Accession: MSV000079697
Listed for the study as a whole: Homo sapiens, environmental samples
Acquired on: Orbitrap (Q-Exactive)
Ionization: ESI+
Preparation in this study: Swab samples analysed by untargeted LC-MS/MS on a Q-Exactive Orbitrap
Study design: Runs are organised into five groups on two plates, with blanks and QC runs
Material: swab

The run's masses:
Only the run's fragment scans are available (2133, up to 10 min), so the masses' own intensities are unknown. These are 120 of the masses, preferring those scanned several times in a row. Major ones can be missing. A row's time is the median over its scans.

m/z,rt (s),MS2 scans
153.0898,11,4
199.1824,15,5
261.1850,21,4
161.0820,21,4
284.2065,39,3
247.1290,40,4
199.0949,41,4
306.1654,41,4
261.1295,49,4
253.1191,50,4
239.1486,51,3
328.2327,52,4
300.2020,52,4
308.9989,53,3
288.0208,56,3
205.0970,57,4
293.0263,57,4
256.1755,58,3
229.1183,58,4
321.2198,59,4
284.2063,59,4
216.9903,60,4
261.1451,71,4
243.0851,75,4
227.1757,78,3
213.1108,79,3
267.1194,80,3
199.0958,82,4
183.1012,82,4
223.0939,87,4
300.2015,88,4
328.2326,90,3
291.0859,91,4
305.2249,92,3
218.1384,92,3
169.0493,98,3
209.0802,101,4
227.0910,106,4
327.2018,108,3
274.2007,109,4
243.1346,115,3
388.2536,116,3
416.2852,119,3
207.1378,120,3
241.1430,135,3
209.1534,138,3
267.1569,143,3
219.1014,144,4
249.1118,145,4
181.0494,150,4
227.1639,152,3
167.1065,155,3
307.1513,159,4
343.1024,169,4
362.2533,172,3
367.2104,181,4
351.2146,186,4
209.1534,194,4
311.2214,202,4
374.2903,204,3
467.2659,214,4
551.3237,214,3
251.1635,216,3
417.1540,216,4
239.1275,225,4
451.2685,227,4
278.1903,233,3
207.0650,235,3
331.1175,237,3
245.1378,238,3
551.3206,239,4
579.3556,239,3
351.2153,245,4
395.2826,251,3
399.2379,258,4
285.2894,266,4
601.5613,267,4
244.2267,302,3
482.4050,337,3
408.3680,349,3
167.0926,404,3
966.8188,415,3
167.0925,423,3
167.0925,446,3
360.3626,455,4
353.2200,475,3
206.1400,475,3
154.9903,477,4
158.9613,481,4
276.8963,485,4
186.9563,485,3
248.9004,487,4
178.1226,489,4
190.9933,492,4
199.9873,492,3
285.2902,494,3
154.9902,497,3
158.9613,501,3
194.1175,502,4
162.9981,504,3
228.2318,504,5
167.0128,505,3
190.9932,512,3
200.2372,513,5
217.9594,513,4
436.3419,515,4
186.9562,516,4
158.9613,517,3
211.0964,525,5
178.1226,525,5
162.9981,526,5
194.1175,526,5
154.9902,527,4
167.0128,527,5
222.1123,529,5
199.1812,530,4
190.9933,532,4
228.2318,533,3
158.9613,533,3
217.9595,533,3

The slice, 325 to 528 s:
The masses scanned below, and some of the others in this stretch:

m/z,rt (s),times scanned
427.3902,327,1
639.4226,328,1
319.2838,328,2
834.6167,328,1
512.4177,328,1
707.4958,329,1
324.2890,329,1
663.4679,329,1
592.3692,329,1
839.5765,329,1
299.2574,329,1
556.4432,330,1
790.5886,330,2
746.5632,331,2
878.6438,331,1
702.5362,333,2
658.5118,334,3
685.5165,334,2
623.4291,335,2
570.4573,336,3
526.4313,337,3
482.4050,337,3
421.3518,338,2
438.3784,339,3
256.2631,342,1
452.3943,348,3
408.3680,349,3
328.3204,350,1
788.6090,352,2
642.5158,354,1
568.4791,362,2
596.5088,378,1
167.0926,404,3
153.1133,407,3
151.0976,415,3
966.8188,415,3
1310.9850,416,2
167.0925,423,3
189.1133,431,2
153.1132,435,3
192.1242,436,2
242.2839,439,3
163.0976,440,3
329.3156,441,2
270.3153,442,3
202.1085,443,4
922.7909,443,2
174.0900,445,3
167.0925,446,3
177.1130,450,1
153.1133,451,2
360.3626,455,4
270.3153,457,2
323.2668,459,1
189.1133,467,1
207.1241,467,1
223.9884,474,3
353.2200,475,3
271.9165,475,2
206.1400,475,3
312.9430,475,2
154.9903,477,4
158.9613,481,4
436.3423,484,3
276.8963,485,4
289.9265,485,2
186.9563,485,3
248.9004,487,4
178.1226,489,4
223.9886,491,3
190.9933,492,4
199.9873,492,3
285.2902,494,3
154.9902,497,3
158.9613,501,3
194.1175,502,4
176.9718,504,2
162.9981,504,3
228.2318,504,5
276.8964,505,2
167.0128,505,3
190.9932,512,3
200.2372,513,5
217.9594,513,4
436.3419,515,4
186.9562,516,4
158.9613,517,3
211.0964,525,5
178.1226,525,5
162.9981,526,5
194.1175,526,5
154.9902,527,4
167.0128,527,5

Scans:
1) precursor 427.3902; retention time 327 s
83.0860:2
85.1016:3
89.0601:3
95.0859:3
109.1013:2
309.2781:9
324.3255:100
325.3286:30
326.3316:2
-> Tentatively carboxymethyl-dimethyl-[3-(octadecanoylamino)propyl]azanium, CCCCCCCCCCCCCCCCCC(=O)NCCC[N+](C)(C)CC(=O)[O-] or a related isomer (C25H50N2O3, [M+H]+).
Peak formulas, by exact mass: 324.3255 C21H42NO+ (C4H9NO2 lost); 309.2781 C20H37O2+ (C5H14N2O lost)

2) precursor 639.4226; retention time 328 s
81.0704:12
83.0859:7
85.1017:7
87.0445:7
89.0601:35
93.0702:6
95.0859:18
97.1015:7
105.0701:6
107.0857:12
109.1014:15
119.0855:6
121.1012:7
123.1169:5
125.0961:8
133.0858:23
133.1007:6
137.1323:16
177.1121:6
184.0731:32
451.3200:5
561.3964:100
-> Low-mass fragments fit 137.1323 C10H17+, 133.1007 C10H13+, 121.1012 C9H13+, 119.0855 C9H11+, 109.1014 C8H13+, 107.0857 C8H11+, 105.0701 C8H9+, 97.1015 C7H13+, 95.0859 C7H11+, 93.0702 C7H9+, 89.0601 C4H9O2+, 87.0445 C4H7O2+, 85.1017 C6H13+, 83.0859 C6H11+, 81.0704 C6H9+. Commonly read as 89.0601 (polyethylene glycol unit), though other structures fit. Formula: undetermined. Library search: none.

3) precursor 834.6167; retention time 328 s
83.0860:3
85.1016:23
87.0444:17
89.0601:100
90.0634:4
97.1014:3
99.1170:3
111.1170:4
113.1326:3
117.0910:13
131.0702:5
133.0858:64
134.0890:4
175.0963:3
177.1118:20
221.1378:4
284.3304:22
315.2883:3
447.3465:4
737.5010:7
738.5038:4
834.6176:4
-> Tentative composition C41H88NO15+. Class: Organooxygen compounds.
Peak formulas, by exact mass: 834.6176 C41H88NO15+ precursor; 284.3304 C19H42N+; 221.1378 C10H21O5+; 177.1118 C8H17O4+; 133.0858 C6H13O3+; 131.0702 C6H11O3+; 117.0910 C6H13O2+; 89.0601 C4H9O2+; 87.0444 C4H7O2+; 85.1016 C6H13+

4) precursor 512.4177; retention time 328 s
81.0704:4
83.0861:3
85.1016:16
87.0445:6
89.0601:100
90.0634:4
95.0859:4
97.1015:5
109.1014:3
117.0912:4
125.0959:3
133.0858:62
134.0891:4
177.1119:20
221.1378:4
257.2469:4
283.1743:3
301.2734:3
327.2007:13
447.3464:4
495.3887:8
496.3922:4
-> Tentatively Dodecylheptaglycol, CCCCCCCCCCCCOCCOCCOCCOCCOCCOCCOCCO or a related isomer (C26H54O8, [M+NH4]+). Class: Organooxygen compounds.
Peak formulas, by exact mass: 495.3887 C26H55O8+ (NH3 lost); 327.2007 C14H31O8+ (C12H27N lost); 257.2469 C16H33O2+; 221.1378 C10H21O5+; 177.1119 C8H17O4+; 133.0858 C6H13O3+; 117.0912 C6H13O2+; 97.1015 C7H13+; 95.0859 C7H11+; 89.0601 C4H9O2+; 87.0445 C4H7O2+; 85.1016 C6H13+

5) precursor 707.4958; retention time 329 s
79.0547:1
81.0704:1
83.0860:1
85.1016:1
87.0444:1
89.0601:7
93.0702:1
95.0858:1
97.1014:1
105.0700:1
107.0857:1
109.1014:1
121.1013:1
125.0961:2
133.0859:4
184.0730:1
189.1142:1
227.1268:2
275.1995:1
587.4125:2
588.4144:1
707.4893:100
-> Low-mass fragments fit 133.0859 C6H13O3+, 121.1013 C9H13+, 109.1014 C8H13+, 107.0857 C8H11+, 105.0700 C8H9+, 97.1014 C7H13+, 95.0858 C7H11+, 93.0702 C7H9+, 89.0601 C4H9O2+, 87.0444 C4H7O2+, 85.1016 C6H13+, 83.0860 C6H11+, 81.0704 C6H9+, 79.0547 C6H7+. Commonly read as 133.0859 (polyethylene glycol unit), 89.0601 (polyethylene glycol unit), though other structures fit. Candidate ion formulas, none certain: C36H72N2O9P+, score 0.20. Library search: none.

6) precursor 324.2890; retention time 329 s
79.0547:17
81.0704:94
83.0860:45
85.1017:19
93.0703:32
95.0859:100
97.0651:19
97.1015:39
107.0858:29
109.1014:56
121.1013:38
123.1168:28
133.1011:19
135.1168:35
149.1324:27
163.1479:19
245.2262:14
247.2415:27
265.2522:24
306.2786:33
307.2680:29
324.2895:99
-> C20H38NO2+; most likely C20H37NO2 as [M+H]+. No structure assigned.
Peak formulas, by exact mass: 324.2895 C20H38NO2+ precursor; 306.2786 C20H36NO+ (H2O lost); 265.2522 C18H33O+ (C2H5NO lost); 247.2415 C18H31+ (C2H7NO2 lost); 245.2262 C18H29+; 163.1479 C12H19+ (C8H19NO2 lost); 149.1324 C11H17+ (C9H21NO2 lost); 135.1168 C10H15+ (C10H23NO2 lost); 133.1011 C10H13+; 123.1168 C9H15+; 121.1013 C9H13+; 109.1014 C8H13+; 107.0858 C8H11+; 97.1015 C7H13+; 97.0651 C6H9O+; 95.0859 C7H11+; 93.0703 C7H9+; 85.1017 C6H13+; 83.0860 C6H11+; 81.0704 C6H9+; 79.0547 C6H7+

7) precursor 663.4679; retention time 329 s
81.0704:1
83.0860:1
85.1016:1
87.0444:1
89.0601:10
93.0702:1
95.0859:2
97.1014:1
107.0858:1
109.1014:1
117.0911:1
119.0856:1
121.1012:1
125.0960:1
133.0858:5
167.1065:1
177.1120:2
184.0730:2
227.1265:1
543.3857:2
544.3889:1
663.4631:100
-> Tentative composition C33H68NaO11+. This ion alone may not settle the call.
Peak formulas, by exact mass: 663.4631 C33H68NaO11+ precursor; 543.3857 C28H56NaO8+ (C5H12O3 lost); 177.1120 C8H17O4+; 167.1065 C10H15O2+; 133.0858 C6H13O3+; 121.1012 C9H13+; 119.0856 C9H11+; 117.0911 C6H13O2+; 109.1014 C8H13+; 107.0858 C8H11+; 97.1014 C7H13+; 95.0859 C7H11+; 93.0702 C7H9+; 89.0601 C4H9O2+; 87.0444 C4H7O2+; 85.1016 C6H13+; 83.0860 C6H11+; 81.0704 C6H9+

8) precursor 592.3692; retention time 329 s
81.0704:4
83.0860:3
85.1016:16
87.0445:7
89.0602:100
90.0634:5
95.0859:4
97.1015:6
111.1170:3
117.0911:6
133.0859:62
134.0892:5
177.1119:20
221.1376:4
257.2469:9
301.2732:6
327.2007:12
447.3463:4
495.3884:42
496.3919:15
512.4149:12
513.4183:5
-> Tentatively CCCCCCCCCCCCOCCOCCOCCOCCOCCOCCOCCOS(=O)(=O)O or a related isomer (C26H54O11S, [M+NH4]+). Class: Organic sulfuric acids and derivatives.
Peak formulas, by exact mass: 495.3884 C26H55O8+ (H3NO3S lost); 327.2007 C14H31O8+; 301.2732 C18H37O3+; 257.2469 C16H33O2+; 221.1376 C10H21O5+; 177.1119 C8H17O4+; 133.0859 C6H13O3+; 117.0911 C6H13O2+; 97.1015 C7H13+; 89.0602 C4H9O2+; 87.0445 C4H7O2+; 85.1016 C6H13+

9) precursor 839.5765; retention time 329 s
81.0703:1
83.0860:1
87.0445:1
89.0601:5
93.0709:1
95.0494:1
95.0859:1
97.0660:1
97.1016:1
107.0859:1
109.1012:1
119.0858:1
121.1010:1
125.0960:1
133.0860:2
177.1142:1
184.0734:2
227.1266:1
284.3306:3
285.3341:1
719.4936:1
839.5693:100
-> Low-mass fragments fit 133.0860 C6H13O3+, 121.1010 C9H13+, 119.0858 C9H11+, 109.1012 C8H13+, 107.0859 C8H11+, 97.1016 C7H13+, 95.0859 C7H11+, 95.0494 C6H7O+, 89.0601 C4H9O2+, 87.0445 C4H7O2+, 83.0860 C6H11+, 81.0703 C6H9+. Commonly read as 133.0860 (polyethylene glycol unit), 89.0601 (polyethylene glycol unit), though other structures fit. Formula: undetermined. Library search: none.

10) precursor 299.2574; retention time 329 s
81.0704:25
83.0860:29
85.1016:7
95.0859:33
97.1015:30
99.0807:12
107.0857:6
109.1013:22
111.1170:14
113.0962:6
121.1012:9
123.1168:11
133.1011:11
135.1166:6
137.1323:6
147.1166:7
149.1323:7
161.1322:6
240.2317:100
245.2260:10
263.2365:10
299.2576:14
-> Composition C18H35O3+; not identified further.
Peak formulas, by exact mass: 299.2576 C18H35O3+ precursor; 263.2365 C18H31O+ (2 H2O lost); 245.2260 C18H29+ (3 H2O lost); 161.1322 C12H17+; 149.1323 C11H17+; 147.1166 C11H15+; 137.1323 C10H17+ (C8H18O3 lost); 135.1166 C10H15+; 133.1011 C10H13+; 123.1168 C9H15+ (C9H20O3 lost); 121.1012 C9H13+; 113.0962 C7H13O+ (C11H22O2 lost); 111.1170 C8H15+ (C10H20O3 lost); 109.1013 C8H13+ (C10H22O3 lost); 107.0857 C8H11+; 99.0807 C6H11O+; 97.1015 C7H13+; 95.0859 C7H11+; 85.1016 C6H13+; 83.0860 C6H11+; 81.0704 C6H9+

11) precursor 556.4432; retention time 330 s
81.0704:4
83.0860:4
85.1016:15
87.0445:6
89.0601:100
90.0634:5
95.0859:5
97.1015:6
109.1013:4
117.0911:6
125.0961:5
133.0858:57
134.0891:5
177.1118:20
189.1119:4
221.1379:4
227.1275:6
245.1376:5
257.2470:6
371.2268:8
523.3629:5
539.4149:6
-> Tentatively Octaethylene glycol monododecyl ether, CCCCCCCCCCCCOCCOCCOCCOCCOCCOCCOCCOCCO or a related isomer (C28H58O9, [M+NH4]+). Class: Organooxygen compounds.
Peak formulas, by exact mass: 539.4149 C28H59O9+ (NH3 lost); 371.2268 C16H35O9+ (C12H27N lost); 257.2470 C16H33O2+; 245.1376 C12H21O5+; 227.1275 C12H19O4+; 177.1118 C8H17O4+; 133.0858 C6H13O3+; 117.0911 C6H13O2+; 109.1013 C8H13+; 97.1015 C7H13+; 95.0859 C7H11+; 89.0601 C4H9O2+; 87.0445 C4H7O2+; 85.1016 C6H13+; 81.0704 C6H9+

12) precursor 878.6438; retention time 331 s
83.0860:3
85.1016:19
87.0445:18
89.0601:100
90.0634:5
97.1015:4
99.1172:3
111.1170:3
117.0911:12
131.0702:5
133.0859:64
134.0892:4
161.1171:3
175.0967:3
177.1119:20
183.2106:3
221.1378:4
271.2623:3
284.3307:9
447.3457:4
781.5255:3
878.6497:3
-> C43H92NO16+; most likely C43H88O16 as [M+NH4]+. No structure assigned.
Candidates for C43H88O16 [M+NH4]+, with the chance of each: CCCCCCCCCCCCCOCCOCCOCCOCCOCCOCCOCCOCCOCCOCCOCCOCCOCCOCCOCCO (0.36); CC(C)CCCCCCCCCCOCCOCCOCCOCCOCCOCCOCCOCCOCCOCCOCCOCCOCCOCCOCCO (0.07); something else (0.57)
Peak formulas, by exact mass: 878.6497 C43H92NO16+ precursor; 284.3307 C19H42N+; 221.1378 C10H21O5+; 177.1119 C8H17O4+; 133.0859 C6H13O3+; 131.0702 C6H11O3+; 117.0911 C6H13O2+; 89.0601 C4H9O2+; 87.0445 C4H7O2+; 85.1016 C6H13+

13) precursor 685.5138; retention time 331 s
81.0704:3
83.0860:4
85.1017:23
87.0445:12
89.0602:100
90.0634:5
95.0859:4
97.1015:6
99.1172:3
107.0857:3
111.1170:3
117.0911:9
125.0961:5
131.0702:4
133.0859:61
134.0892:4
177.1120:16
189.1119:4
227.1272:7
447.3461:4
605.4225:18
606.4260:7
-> Low-mass fragments fit 133.0859 C6H13O3+, 117.0911 C6H13O2+, 97.1015 C7H13+, 89.0602 C4H9O2+, 87.0445 C4H7O2+, 85.1017 C6H13+. Commonly read as 133.0859 (polyethylene glycol unit), 89.0602 (polyethylene glycol unit), though other structures fit. Formula: undetermined. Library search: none.

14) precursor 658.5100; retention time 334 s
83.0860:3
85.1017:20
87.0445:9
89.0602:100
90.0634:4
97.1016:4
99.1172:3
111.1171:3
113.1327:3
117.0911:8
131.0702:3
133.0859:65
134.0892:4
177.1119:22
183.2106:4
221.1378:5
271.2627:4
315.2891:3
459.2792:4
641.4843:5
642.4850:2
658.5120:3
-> Tentatively C13-Alcohol-10-ethoxylate, CCCCCCCCCCCCCOCCOCCOCCOCCOCCOCCOCCOCCOCCOCCO or a related isomer (C33H68O11, [M+NH4]+). Class: Organooxygen compounds.
Candidates for C33H68O11 [M+NH4]+, with the chance of each: C13-Alcohol-10-ethoxylate, CCCCCCCCCCCCCOCCOCCOCCOCCOCCOCCOCCOCCOCCOCCO (0.41); CC(C)CCCCCCCCCCOCCOCCOCCOCCOCCOCCOCCOCCOCCOCCO (0.05); something else (0.54)
Peak formulas, by exact mass: 658.5120 C33H72NO11+ precursor; 641.4843 C33H69O11+ (NH3 lost); 459.2792 C20H43O11+ (C13H29N lost); 221.1378 C10H21O5+; 183.2106 C13H27+; 177.1119 C8H17O4+; 133.0859 C6H13O3+; 117.0911 C6H13O2+; 89.0602 C4H9O2+; 87.0445 C4H7O2+; 85.1017 C6H13+

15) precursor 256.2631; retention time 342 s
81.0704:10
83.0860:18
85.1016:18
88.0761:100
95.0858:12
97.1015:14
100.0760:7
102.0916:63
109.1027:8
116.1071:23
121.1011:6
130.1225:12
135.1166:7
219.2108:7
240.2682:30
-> Formula C16H33NO, ion [M+H]+. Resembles Palmitamide (CCCCCCCCCCCCCCCC(N)=O) but not peak for peak; possibly an isomer. In shorthand, FA 16:0 amide. Branching and double-bond position are not determined by this spectrum. (Lipids and lipid-like molecules / Fatty Acyls).
Peak formulas, by exact mass: 130.1225 C7H16NO+ (C9H18 lost); 121.1011 C9H13+; 116.1071 C6H14NO+ (C10H20 lost); 102.0916 C5H12NO+ (C11H22 lost); 100.0760 C5H10NO+ (C11H24 lost); 97.1015 C7H13+ (C9H21NO lost); 95.0858 C7H11+; 88.0761 C4H10NO+ (C12H24 lost); 85.1016 C6H13+ (C10H21NO lost); 83.0860 C6H11+ (C10H23NO lost); 81.0704 C6H9+

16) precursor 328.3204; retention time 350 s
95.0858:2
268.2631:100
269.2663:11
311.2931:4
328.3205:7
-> C20H42NO2+; most likely C20H41NO2 as [M+H]+. No structure assigned.
Peak formulas, by exact mass: 328.3205 C20H42NO2+ precursor; 311.2931 C20H39O2+ (NH3 lost); 268.2631 C17H34NO+ (C3H8O lost)

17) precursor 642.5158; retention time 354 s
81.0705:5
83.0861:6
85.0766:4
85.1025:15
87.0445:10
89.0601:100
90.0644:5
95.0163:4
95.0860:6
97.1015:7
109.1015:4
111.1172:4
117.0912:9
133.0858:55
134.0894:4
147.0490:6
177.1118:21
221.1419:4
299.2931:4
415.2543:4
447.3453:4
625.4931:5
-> C33H72NO10+; most likely C33H68O10 as [M+NH4]+. No structure assigned. Class: Organooxygen compounds.
Candidates for C33H68O10 [M+NH4]+, with the chance of each: CCCCCCCCCCCCCCCOCCOCCOCCOCCOCCOCCOCCOCCOCCO (0.51); something else (0.49)
Peak formulas, by exact mass: 415.2543 C18H39O10+; 299.2931 C19H39O2+; 177.1118 C8H17O4+; 133.0858 C6H13O3+; 117.0912 C6H13O2+; 109.1015 C8H13+; 97.1015 C7H13+; 95.0860 C7H11+; 89.0601 C4H9O2+; 87.0445 C4H7O2+; 83.0861 C6H11+; 81.0705 C6H9+

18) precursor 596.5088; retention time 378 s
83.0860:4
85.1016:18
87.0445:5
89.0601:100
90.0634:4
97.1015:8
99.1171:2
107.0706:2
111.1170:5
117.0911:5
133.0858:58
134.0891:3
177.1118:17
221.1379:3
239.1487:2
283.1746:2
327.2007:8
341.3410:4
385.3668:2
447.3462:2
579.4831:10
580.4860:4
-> C32H70NO8+; most likely C32H66O8 as [M+NH4]+. No structure assigned. Class: Organooxygen compounds.
Candidates for C32H66O8 [M+NH4]+, with the chance of each: CCCCCCCCCCCCCCCCCCOCCOCCOCCOCCOCCOCCOCCO (0.51); something else (0.49)
Peak formulas, by exact mass: 579.4831 C32H67O8+ (NH3 lost); 327.2007 C14H31O8+; 117.0911 C6H13O2+; 111.1170 C8H15+; 97.1015 C7H13+; 87.0445 C4H7O2+; 85.1016 C6H13+; 83.0860 C6H11+

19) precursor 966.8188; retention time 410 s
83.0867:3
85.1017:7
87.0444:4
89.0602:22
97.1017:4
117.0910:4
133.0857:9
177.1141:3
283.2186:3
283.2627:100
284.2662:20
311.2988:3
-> Low-mass fragments fit 89.0602 C4H9O2+, 85.1017 C6H13+. Commonly read as 89.0602 (polyethylene glycol unit), though other structures fit. Formula: undetermined. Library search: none.

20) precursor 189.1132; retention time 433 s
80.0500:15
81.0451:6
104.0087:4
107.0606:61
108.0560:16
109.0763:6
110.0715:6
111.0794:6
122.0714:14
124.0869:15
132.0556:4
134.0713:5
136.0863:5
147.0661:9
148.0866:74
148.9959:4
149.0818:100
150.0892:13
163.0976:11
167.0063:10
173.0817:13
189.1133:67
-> Tentative composition C10H13N4+.
Peak formulas, by exact mass: 189.1133 C10H13N4+ precursor; 173.0817 C9H9N4+ (CH4 lost); 163.0976 C8H11N4+ (C2H2 lost); 150.0892 C7H10N4+•; 149.0818 C7H9N4+ (C3H4 lost); 148.0866 C8H10N3+ (C2H3N lost); 147.0661 C7H7N4+ (C3H6 lost); 136.0863 C7H10N3+ (C3H3N lost); 134.0713 C7H8N3+ (C3H5N lost); 132.0556 C7H6N3+ (C3H7N lost); 124.0869 C6H10N3+ (C4H3N lost); 122.0714 C6H8N3+ (C4H5N lost); 110.0715 C5H8N3+ (C5H5N lost); 109.0763 C6H9N2+ (C4H4N2 lost); 108.0560 C5H6N3+ (C5H7N lost); 107.0606 C6H7N2+ (C4H6N2 lost); 81.0451 C4H5N2+ (C6H8N2 lost); 80.0500 C5H6N+ (C5H7N3 lost)

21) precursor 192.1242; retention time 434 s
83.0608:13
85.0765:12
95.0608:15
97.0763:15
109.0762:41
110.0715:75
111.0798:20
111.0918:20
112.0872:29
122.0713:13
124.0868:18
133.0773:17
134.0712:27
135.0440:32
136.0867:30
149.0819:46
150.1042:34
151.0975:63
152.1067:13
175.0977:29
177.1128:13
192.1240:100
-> Composition C9H14N5+; not identified further.
Peak formulas, by exact mass: 192.1240 C9H14N5+ precursor; 175.0977 C9H11N4+ (NH3 lost); 151.0975 C7H11N4+ (C2H3N lost); 149.0819 C7H9N4+ (C2H5N lost); 136.0867 C7H10N3+ (C2H4N2 lost); 134.0712 C7H8N3+ (C2H6N2 lost); 124.0868 C6H10N3+ (C3H4N2 lost); 122.0713 C6H8N3+ (C3H6N2 lost); 112.0872 C5H10N3+ (C4H4N2 lost); 111.0918 C6H11N2+ (C3H3N3 lost); 110.0715 C5H8N3+ (C4H6N2 lost); 109.0762 C6H9N2+ (C3H5N3 lost); 97.0763 C5H9N2+ (C4H5N3 lost); 95.0608 C5H7N2+ (C4H7N3 lost); 85.0765 C4H9N2+ (C5H5N3 lost); 83.0608 C4H7N2+ (C5H7N3 lost)

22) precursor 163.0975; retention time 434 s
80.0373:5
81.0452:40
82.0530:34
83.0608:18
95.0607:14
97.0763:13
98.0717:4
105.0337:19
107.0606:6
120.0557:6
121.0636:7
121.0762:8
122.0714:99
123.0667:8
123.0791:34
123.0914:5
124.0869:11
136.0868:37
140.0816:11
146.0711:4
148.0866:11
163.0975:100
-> Composition C8H11N4+; not identified further.
Peak formulas, by exact mass: 163.0975 C8H11N4+ precursor; 146.0711 C8H8N3+ (NH3 lost); 136.0868 C7H10N3+ (HCN lost); 124.0869 C6H10N3+ (C2HN lost); 122.0714 C6H8N3+ (C2H3N lost); 121.0762 C7H9N2+ (CH2N2 lost); 120.0557 C6H6N3+ (C2H5N lost); 107.0606 C6H7N2+ (C2H4N2 lost); 98.0717 C4H8N3+ (C4H3N lost); 97.0763 C5H9N2+ (C3H2N2 lost); 95.0607 C5H7N2+ (C3H4N2 lost); 83.0608 C4H7N2+ (C4H4N2 lost); 81.0452 C4H5N2+ (C4H6N2 lost)

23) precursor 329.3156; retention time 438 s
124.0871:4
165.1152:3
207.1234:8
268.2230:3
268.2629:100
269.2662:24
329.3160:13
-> C19H41N2O2+; most likely C19H40N2O2 as [M+H]+. No structure assigned.
Candidates for C19H40N2O2 [M+H]+, with the chance of each: N,N-dimethyl-3-(tetradecanoylamino)propan-1-amine oxide, CCCCCCCCCCCCCC(=O)NCCC[N+](C)(C)[O-] (0.41); something else (0.59)
Peak formulas, by exact mass: 329.3160 C19H41N2O2+ precursor; 268.2629 C17H34NO+ (C2H7NO lost)

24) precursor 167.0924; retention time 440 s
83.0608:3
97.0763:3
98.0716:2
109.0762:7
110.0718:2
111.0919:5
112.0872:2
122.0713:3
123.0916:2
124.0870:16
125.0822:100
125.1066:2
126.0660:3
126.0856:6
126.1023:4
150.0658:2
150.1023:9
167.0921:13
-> C7H11N4O+; most likely C7H10N4O as [M+H]+. No structure assigned. Class: Organonitrogen compounds.
Candidates for C7H10N4O [M+H]+, with the chance of each: CC(=O)Nc1nc(C)nc(C)n1 (in silico) (0.06); CC(=O)Nc1nnc(C)c(C)n1 (in silico) (0.05); N-[6-(methylamino)pyrimidin-4-yl]acetamide, CNc1cc(NC(C)=O)ncn1 (0.04); something else (0.85)
Peak formulas, by exact mass: 167.0921 C7H11N4O+ precursor; 125.0822 C5H9N4+ (C2H2O lost); 124.0870 C6H10N3+ (HNCO lost); 111.0919 C6H11N2+ (CN2O lost); 109.0762 C6H9N2+ (CH2N2O lost)

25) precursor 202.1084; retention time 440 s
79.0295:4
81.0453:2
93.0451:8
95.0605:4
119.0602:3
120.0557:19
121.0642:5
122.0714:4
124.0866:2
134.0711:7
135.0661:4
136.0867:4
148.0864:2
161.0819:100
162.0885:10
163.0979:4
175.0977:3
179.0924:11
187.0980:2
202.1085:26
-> Composition C10H12N5+; not identified further.
Peak formulas, by exact mass: 202.1085 C10H12N5+ precursor; 163.0979 C8H11N4+ (C2HN lost); 161.0819 C8H9N4+ (C2H3N lost); 134.0711 C7H8N3+ (C3H4N2 lost); 120.0557 C6H6N3+ (C4H6N2 lost); 93.0451 C5H5N2+ (C5H7N3 lost); 79.0295 C4H3N2+ (C6H9N3 lost)

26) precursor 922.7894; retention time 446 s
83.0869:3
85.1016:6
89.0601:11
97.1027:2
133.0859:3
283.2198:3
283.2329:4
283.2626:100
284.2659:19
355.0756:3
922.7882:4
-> Low-mass fragments fit 89.0601 C4H9O2+, 85.1016 C6H13+. Formula: undetermined. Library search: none.

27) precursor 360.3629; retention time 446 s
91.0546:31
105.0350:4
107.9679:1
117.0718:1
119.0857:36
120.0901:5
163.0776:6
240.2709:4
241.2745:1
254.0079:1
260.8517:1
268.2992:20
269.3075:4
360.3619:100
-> Composition C25H46N+; not identified further. Class: Benzene and substituted derivatives.
Peak formulas, by exact mass: 360.3619 C25H46N+ precursor; 268.2992 C18H38N+ (C7H8 lost); 119.0857 C9H11+; 91.0546 C7H7+

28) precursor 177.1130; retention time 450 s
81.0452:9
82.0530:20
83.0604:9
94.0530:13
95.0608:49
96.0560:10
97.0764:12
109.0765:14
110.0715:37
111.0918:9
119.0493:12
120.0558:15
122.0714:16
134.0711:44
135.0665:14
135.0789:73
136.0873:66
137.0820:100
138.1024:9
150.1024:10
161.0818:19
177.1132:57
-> Composition C9H13N4+; not identified further.
Peak formulas, by exact mass: 177.1132 C9H13N4+ precursor; 161.0818 C8H9N4+ (CH4 lost); 150.1024 C8H12N3+ (HCN lost); 138.1024 C7H12N3+ (C2HN lost); 137.0820 C6H9N4+ (C3H4 lost); 136.0873 C7H10N3+ (C2H3N lost); 135.0789 C7H9N3+•; 135.0665 C6H7N4+ (C3H6 lost); 134.0711 C7H8N3+ (C2H5N lost); 122.0714 C6H8N3+ (C3H5N lost); 120.0558 C6H6N3+ (C3H7N lost); 111.0918 C6H11N2+ (C3H2N2 lost); 110.0715 C5H8N3+ (C4H5N lost); 109.0765 C6H9N2+ (C3H4N2 lost); 97.0764 C5H9N2+ (C4H4N2 lost); 96.0560 C4H6N3+ (C5H7N lost); 95.0608 C5H7N2+ (C4H6N2 lost); 94.0530 C5H6N2+•; 83.0604 C4H7N2+ (C5H6N2 lost); 81.0452 C4H5N2+ (C5H8N2 lost)

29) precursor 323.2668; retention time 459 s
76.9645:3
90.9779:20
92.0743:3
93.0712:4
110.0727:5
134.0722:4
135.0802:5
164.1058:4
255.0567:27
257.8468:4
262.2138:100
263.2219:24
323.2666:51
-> Likely lauramidopropyl dimethylamine oxide, CCCCCCCCCCCC(=O)NCCC[N+](C)(C)[O-] or a close isomer (C17H36N2O2, [M+Na]+). Class: Fatty Acyls. This ion alone may not settle the call.
Peak formulas, by exact mass: 323.2666 C17H36N2NaO2+ precursor; 262.2138 C15H29NNaO+ (C2H7NO lost); 135.0802 C9H11O+

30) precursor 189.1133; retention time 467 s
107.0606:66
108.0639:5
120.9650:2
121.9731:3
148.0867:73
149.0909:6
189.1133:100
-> Composition C10H13N4+; not identified further.
Peak formulas, by exact mass: 189.1133 C10H13N4+ precursor; 148.0867 C8H10N3+ (C2H3N lost); 107.0606 C6H7N2+ (C4H6N2 lost)

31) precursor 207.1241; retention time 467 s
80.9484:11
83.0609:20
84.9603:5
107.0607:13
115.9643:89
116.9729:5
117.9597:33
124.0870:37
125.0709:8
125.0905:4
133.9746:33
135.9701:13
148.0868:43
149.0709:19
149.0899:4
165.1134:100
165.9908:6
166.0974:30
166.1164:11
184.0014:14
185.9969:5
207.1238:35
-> Composition C10H15N4O+; not identified further.
Peak formulas, by exact mass: 207.1238 C10H15N4O+ precursor; 166.0974 C8H12N3O+ (C2H3N lost); 165.1134 C8H13N4+ (C2H2O lost); 149.0709 C8H9N2O+ (C2H6N2 lost); 148.0868 C8H10N3+ (C2H5NO lost); 125.0709 C6H9N2O+ (C4H6N2 lost); 124.0870 C6H10N3+ (C4H5NO lost); 107.0607 C6H7N2+ (C4H8N2O lost); 83.0609 C4H7N2+ (C6H8N2O lost)

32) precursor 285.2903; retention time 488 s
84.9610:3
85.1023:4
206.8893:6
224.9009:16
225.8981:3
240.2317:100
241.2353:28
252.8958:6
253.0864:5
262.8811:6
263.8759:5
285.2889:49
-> C17H37N2O+; most likely C17H36N2O as [M+H]+. No structure assigned.
Peak formulas, by exact mass: 285.2889 C17H37N2O+ precursor; 240.2317 C15H30NO+ (C2H7N lost)

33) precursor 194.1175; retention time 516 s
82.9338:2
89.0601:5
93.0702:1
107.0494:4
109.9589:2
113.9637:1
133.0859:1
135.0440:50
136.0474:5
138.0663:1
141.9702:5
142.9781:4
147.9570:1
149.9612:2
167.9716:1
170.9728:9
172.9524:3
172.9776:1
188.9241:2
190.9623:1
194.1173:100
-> Composition C11H16NO2+; not identified further.
Peak formulas, by exact mass: 194.1173 C11H16NO2+ precursor; 135.0440 C8H7O2+ (C3H9N lost); 107.0494 C7H7O+ (C4H9NO lost)

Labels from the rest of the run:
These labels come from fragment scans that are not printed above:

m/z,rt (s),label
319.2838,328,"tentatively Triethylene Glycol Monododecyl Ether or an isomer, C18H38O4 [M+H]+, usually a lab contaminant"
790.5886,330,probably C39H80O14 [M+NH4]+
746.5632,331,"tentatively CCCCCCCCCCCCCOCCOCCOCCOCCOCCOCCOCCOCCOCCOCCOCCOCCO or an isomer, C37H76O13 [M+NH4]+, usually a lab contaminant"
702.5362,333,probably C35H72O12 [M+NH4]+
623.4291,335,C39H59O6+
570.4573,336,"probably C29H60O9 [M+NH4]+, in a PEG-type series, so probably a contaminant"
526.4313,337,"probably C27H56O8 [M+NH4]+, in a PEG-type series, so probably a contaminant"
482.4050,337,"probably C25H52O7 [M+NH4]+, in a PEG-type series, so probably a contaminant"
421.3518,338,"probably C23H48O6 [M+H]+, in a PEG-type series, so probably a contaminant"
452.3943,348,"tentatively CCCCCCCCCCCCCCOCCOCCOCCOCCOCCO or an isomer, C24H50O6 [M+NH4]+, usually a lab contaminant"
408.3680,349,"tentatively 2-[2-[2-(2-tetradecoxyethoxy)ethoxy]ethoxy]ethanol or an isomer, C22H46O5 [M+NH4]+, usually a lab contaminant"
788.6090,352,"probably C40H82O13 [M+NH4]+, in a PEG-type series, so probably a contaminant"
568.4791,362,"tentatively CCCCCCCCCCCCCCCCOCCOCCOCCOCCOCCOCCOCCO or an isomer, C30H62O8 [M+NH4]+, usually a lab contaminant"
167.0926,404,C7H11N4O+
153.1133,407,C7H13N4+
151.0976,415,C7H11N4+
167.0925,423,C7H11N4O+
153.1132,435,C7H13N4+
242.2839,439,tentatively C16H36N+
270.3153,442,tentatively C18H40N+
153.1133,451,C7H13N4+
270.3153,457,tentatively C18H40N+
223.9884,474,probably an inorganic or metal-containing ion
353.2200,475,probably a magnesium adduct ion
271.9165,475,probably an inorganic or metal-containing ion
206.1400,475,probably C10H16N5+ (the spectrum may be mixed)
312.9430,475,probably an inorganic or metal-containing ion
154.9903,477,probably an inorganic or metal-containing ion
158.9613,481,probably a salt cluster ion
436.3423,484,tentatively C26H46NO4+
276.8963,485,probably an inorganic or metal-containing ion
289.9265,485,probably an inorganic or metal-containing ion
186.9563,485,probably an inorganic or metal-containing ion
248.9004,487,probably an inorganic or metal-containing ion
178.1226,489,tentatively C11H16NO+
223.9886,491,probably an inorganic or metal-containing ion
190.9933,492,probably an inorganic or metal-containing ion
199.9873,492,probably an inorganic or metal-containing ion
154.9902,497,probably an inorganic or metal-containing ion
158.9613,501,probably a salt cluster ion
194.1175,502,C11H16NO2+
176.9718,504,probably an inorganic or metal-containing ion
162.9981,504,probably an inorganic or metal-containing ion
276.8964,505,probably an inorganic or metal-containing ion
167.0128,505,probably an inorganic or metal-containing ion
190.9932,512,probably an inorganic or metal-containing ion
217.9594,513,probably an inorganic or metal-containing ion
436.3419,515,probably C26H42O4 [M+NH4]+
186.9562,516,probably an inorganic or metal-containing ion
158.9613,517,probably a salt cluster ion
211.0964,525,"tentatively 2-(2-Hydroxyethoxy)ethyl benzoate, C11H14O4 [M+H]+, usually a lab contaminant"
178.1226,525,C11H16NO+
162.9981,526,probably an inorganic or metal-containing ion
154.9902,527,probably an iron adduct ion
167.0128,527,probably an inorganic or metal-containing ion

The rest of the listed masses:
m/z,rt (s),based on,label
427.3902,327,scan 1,"tentatively carboxymethyl-dimethyl-[3-(octadecanoylamino)propyl]azanium or an isomer, C25H50N2O3 [M+H]+, usually a lab contaminant"
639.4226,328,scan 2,unknown
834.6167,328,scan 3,tentatively C41H88NO15+
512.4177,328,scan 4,"tentatively Dodecylheptaglycol or an isomer, C26H54O8 [M+NH4]+, usually a lab contaminant"
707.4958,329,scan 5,unknown
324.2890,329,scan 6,probably C20H37NO2 [M+H]+
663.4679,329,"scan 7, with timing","probably [M+Na]+ of the molecule that gives 658.5118 (tentatively C13-Alcohol-10-ethoxylate or an isomer), usually a lab contaminant"
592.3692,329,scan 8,"tentatively CCCCCCCCCCCCOCCOCCOCCOCCOCCOCCOCCOS(=O)(=O)O or an isomer, C26H54O11S [M+NH4]+, usually a lab contaminant"
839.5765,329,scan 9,unknown
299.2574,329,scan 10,C18H35O3+
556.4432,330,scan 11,"tentatively Octaethylene glycol monododecyl ether or an isomer, C28H58O9 [M+NH4]+, usually a lab contaminant"
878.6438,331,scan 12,probably C43H88O16 [M+NH4]+
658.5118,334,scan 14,"tentatively C13-Alcohol-10-ethoxylate or an isomer, C33H68O11 [M+NH4]+, usually a lab contaminant"
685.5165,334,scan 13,unknown
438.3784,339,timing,"probably [M+NH4]+ of the molecule that gives 421.3518 (C23H48O6), in a PEG-type series, so probably a contaminant"
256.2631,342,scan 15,"tentatively Palmitamide or an isomer, C16H33NO [M+H]+, usually a lab contaminant"
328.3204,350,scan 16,probably C20H41NO2 [M+H]+
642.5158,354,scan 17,probably C33H68O10 [M+NH4]+
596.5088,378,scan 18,"probably C32H66O8 [M+NH4]+, in a PEG-type series, so probably a contaminant"
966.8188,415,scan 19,unknown
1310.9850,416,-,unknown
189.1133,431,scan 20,tentatively C10H13N4+
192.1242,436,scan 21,C9H14N5+
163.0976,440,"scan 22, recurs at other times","C8H11N4+ (perhaps background, or a peak's tail)"
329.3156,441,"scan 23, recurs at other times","probably C19H40N2O2 [M+H]+ (perhaps background, or a peak's tail)"
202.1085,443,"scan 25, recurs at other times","C10H12N5+ (perhaps background, or a peak's tail)"
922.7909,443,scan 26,unknown
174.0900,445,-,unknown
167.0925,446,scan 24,probably C7H10N4O [M+H]+
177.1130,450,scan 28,C9H13N4+
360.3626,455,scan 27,C25H46N+
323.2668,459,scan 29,"likely lauramidopropyl dimethylamine oxide or an isomer, C17H36N2O2 [M+Na]+, usually a lab contaminant"
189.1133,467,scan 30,C10H13N4+
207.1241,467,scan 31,C10H15N4O+
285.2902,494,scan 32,probably C17H36N2O [M+H]+
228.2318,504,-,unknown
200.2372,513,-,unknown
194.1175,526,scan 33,C11H16NO2+

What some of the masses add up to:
- At 334 s, 2 masses probably come from one molecule, tentatively C13-Alcohol-10-ethoxylate or an isomer (C33H68O11), usually a lab contaminant: 658.5118 [M+NH4]+ and 663.4679 [M+Na]+.
- At 338 s, 2 masses probably come from one molecule, C23H48O6, in a PEG-type series, so probably a contaminant: 421.3518 [M+H]+ and 438.3784 [M+NH4]+.